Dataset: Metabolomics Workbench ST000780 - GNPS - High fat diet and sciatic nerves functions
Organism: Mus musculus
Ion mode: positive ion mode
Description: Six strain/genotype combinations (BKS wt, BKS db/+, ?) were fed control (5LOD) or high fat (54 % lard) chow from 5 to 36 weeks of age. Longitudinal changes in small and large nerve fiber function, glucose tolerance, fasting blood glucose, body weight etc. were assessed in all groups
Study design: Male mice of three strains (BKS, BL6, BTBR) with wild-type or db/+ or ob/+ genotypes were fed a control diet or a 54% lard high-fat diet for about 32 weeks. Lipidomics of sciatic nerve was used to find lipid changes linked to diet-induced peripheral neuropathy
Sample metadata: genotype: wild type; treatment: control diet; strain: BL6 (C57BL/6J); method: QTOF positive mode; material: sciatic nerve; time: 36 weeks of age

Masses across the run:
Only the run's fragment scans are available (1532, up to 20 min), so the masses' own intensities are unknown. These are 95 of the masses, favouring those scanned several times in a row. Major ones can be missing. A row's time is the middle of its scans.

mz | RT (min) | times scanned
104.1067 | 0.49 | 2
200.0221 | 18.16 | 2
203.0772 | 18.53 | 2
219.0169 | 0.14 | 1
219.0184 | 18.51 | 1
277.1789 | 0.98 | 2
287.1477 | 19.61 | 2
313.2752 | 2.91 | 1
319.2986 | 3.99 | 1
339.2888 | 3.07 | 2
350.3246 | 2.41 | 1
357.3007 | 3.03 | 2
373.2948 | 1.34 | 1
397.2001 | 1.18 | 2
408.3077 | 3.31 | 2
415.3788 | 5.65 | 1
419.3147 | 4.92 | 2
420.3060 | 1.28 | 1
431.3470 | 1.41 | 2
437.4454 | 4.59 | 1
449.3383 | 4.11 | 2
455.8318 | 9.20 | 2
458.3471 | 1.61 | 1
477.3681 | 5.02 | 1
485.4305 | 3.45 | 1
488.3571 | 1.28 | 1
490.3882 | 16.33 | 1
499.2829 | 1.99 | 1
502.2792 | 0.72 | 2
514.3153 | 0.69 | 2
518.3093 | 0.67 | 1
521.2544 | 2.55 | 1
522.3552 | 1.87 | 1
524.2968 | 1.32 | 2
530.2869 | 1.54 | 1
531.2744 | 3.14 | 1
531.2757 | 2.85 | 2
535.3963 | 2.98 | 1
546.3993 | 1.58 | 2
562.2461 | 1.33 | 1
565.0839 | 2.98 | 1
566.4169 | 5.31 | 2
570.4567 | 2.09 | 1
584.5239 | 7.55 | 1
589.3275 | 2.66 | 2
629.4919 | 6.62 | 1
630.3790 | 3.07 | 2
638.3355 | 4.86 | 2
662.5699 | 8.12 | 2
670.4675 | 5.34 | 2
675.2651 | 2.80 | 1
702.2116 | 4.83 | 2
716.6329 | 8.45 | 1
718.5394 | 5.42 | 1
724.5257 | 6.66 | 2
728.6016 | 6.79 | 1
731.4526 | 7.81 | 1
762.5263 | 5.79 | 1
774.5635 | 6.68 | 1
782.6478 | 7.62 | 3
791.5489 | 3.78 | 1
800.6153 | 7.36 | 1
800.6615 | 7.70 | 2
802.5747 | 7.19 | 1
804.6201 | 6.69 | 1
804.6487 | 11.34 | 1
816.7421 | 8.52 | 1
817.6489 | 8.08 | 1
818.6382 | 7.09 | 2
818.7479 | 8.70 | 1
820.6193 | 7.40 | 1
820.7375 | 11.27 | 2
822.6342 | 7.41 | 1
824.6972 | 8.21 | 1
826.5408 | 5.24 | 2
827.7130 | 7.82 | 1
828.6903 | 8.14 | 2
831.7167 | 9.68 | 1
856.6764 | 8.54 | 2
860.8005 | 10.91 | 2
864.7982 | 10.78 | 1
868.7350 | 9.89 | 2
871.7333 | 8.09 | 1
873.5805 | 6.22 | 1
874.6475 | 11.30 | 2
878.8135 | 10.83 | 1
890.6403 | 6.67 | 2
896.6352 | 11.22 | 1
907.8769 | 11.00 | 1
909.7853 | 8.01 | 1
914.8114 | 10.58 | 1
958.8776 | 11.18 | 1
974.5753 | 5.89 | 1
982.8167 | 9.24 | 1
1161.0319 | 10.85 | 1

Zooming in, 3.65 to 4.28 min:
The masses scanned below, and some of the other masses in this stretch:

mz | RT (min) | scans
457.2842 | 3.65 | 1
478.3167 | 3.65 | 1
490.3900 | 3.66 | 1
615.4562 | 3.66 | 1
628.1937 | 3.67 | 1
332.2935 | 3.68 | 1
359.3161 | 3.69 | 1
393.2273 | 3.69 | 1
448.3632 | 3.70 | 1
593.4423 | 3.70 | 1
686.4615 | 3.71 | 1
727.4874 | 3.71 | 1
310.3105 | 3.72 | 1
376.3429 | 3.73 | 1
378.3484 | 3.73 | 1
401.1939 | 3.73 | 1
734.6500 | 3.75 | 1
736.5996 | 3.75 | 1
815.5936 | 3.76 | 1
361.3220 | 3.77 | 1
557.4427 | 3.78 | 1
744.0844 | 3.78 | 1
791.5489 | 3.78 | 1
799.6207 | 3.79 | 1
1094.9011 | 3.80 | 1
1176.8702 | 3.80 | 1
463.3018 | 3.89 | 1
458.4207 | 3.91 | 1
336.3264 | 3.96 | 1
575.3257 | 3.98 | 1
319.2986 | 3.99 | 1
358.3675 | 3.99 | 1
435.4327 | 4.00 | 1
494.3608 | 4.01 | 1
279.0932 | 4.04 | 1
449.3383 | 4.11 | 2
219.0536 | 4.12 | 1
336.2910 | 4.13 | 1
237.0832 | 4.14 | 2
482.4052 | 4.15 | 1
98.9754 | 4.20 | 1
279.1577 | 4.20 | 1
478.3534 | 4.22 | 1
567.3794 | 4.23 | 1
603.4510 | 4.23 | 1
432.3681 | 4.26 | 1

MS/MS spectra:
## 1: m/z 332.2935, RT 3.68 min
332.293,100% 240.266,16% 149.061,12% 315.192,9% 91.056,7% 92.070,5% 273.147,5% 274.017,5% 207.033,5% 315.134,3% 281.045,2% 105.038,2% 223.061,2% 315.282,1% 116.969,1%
Ion formula probably C20H39NNaO+. This ion alone may not settle the call.

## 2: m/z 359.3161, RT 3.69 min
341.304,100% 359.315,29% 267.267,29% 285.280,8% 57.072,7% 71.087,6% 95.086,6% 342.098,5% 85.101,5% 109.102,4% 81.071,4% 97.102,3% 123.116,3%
Level 3: C21H42O4 | [M+H]+ | MG 18:0 or isomer. Class: monoacylglycerol.
Peaks: m/z 359.315 precursor; m/z 341.304 C21H41O3+ loss of H2O; m/z 285.280 C18H37O2+ loss of C3H6O2; m/z 267.267 C18H35O+ loss of C3H8O3; m/z 123.116 C9H15+; m/z 109.102 C8H13+; m/z 97.102 C7H13+; m/z 95.086 C7H11+; m/z 85.101 C6H13+

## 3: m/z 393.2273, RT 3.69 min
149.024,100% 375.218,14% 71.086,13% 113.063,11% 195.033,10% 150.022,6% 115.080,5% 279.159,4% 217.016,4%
Mass differences fit H2O to 375.218. Fragments with one fitting formula: 71.086 C5H11+. Formula: undetermined. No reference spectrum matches.

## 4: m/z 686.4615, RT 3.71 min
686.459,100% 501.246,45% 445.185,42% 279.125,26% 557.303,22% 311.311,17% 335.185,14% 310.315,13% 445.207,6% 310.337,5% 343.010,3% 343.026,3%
Likely formula C40H60O8 ([M+NH4]+, ion C40H64NO8+). Confidence 0.75.
Structure candidates for C40H60O8 [M+NH4]+, most likely first: CC(C)(C)c1cc(CCC(=O)OCC2(COC(=O)CCc3cc(C(C)(C)C)c(O)c(C(C)(C)C)c3)COCOC2)cc(C(C)(C)C)c1O (in silico) (17%); not listed (83%)
Peaks: m/z 686.459 precursor; m/z 501.246 C28H37O8+; m/z 445.207 C24H31NO7+•; m/z 445.185 C24H29O8+; m/z 335.185 C19H27O5+; m/z 279.125 C15H19O5+

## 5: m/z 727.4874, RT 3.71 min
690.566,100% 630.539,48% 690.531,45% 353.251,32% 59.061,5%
Ion formula probably C42H67N2O8+. This ion alone may not settle the call.

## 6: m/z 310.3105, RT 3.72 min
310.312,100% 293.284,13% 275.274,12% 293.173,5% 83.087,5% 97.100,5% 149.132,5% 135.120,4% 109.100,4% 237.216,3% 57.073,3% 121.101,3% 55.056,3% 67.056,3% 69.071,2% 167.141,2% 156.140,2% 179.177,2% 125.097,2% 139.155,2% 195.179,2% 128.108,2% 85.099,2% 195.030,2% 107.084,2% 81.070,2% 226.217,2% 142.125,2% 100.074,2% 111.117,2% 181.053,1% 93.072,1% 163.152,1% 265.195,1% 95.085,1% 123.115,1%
Probably FA 20:1 amide, C20H39NO, as [M+H]+.

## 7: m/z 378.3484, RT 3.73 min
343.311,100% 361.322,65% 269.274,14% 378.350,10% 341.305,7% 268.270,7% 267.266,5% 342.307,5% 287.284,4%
Ion formula probably C21H46NO4+. The selected precursor is its M+2 isotope peak.

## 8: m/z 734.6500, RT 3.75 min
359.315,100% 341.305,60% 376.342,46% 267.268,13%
Comes out with scan 2, and the two masses fit one molecule, C21H42O4, as [M+H]+ there and [2M+NH4]+ here. Tentatively the lipid MG 18:0 (C21H42O4, [2M+NH4]+). This ion alone may not settle the call. Confidence 0.68.
Peaks: m/z 376.342 C21H46NO4+; m/z 359.315 C21H43O4+; m/z 341.305 C21H41O3+; m/z 267.268 C18H35O+

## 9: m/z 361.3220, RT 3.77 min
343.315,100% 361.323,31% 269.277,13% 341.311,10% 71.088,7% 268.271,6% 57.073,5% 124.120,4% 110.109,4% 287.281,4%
Formula candidates: C21H46O2P+, score 0.13. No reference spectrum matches.

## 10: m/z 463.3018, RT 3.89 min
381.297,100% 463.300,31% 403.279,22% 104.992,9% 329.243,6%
Formula candidates: C22H43N2O8+, score 0.08. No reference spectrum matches.

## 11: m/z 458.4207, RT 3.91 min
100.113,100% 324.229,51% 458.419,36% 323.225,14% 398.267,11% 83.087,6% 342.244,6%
Fragments with one fitting formula: 100.113 C6H14N+, 83.087 C6H11+. Formula: undetermined. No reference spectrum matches.

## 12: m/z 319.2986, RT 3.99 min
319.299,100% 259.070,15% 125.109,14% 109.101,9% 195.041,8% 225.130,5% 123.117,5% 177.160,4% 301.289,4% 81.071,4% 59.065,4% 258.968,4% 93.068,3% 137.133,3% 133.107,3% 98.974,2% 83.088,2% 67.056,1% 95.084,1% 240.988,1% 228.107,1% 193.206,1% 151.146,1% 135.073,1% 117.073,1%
Ion formula probably C22H39O+. A better scan would help confirm this.

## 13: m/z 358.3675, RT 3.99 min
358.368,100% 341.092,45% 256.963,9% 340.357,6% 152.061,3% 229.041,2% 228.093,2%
Ion formula probably C22H48NO2+. The call may need more than this one scan.

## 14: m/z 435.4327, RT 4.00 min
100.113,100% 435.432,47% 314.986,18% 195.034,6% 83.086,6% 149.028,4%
Likely formula C28H54N2O ([M+H]+, ion C28H55N2O+). Confidence 0.75.
Peaks: m/z 435.432 precursor; m/z 100.113 C6H14N+; m/z 83.086 C6H11+

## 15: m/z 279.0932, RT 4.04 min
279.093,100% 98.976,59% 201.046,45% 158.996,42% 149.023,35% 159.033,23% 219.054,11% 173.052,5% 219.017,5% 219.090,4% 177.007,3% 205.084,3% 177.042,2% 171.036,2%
Composition C18H16OP+; not identified further. Some main peaks are unassigned, so the spectrum may be mixed.

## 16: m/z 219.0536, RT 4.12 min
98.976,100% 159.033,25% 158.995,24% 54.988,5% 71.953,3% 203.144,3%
Reads as metal adduct ion. Confidence 0.60.

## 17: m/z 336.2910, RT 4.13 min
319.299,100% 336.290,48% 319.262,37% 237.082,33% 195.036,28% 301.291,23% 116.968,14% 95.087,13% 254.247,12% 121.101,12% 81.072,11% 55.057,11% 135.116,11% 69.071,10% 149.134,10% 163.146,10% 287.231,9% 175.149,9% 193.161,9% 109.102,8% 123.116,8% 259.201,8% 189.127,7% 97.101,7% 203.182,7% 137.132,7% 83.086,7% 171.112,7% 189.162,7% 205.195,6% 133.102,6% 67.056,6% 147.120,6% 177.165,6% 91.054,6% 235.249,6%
Ion formula probably C21H38NO2+. The call may need more than this one scan.

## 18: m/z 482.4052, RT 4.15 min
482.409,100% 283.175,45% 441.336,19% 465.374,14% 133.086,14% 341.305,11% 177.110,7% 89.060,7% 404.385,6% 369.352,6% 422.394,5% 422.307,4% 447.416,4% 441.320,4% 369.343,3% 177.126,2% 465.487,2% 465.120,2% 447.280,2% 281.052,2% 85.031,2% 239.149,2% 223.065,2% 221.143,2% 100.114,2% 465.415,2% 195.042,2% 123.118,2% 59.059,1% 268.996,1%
Composition C25H56NO7+; not identified further. A better scan would help confirm this.

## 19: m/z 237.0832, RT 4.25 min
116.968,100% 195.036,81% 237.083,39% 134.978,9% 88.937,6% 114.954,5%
Reads as inorganic or metal-containing ion. Confidence 0.93.

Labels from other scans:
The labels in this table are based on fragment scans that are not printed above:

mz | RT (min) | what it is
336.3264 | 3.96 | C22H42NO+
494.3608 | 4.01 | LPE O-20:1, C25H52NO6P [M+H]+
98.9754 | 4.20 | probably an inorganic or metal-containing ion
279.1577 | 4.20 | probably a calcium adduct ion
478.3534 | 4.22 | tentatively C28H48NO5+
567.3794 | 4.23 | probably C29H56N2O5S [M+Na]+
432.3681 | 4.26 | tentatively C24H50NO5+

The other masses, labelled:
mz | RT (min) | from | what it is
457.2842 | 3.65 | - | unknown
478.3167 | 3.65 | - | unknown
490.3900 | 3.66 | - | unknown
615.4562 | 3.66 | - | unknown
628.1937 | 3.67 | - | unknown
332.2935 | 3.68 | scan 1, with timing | probably [M+Na]+ of the molecule that gives 310.3105 (likely FA 20:1 amide)
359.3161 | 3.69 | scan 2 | tentatively MG 18:0 or an isomer, C21H42O4 [M+H]+
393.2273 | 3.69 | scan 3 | unknown
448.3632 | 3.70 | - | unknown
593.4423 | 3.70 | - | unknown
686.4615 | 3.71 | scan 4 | probably C40H60O8 [M+NH4]+
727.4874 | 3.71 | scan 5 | tentatively C42H67N2O8+
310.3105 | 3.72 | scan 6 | likely FA 20:1 amide, C20H39NO [M+H]+
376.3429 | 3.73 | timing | probably [M+NH4]+ of the molecule that gives 359.3161 (tentatively MG 18:0 or an isomer)
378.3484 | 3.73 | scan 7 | perhaps an isotope peak of C21H46NO4+
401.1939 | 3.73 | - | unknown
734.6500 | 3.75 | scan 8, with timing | probably [2M+NH4]+ of the molecule that gives 359.3161 (tentatively MG 18:0 or an isomer)
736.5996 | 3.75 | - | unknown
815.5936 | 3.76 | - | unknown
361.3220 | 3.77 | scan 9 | unknown
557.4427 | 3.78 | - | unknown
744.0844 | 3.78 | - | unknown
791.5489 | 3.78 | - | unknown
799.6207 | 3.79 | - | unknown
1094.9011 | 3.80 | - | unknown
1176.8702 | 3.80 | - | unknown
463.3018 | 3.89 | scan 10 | unknown
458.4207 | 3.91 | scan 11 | unknown
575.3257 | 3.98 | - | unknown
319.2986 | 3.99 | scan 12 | tentatively C22H39O+
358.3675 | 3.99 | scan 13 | tentatively C22H48NO2+
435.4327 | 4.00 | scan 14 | probably C28H54N2O [M+H]+
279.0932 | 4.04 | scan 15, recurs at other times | probably C18H16OP+ (the spectrum may be mixed) (perhaps background, or a peak's tail)
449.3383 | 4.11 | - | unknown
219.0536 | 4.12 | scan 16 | probably a metal adduct ion
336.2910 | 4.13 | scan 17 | tentatively C21H38NO2+
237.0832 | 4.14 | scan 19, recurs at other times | probably an inorganic or metal-containing ion (perhaps background, or a peak's tail)
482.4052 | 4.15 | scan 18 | probably C25H56NO7+
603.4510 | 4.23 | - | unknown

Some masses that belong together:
- At 3.69 min, 3 masses probably come from one molecule, tentatively MG 18:0 or an isomer (C21H42O4): 359.3161 [M+H]+, 376.3429 [M+NH4]+ and 734.6500 [2M+NH4]+.
- At 3.72 min, 2 masses probably come from one molecule, likely FA 20:1 amide (C20H39NO): 310.3105 [M+H]+ and 332.2935 [M+Na]+.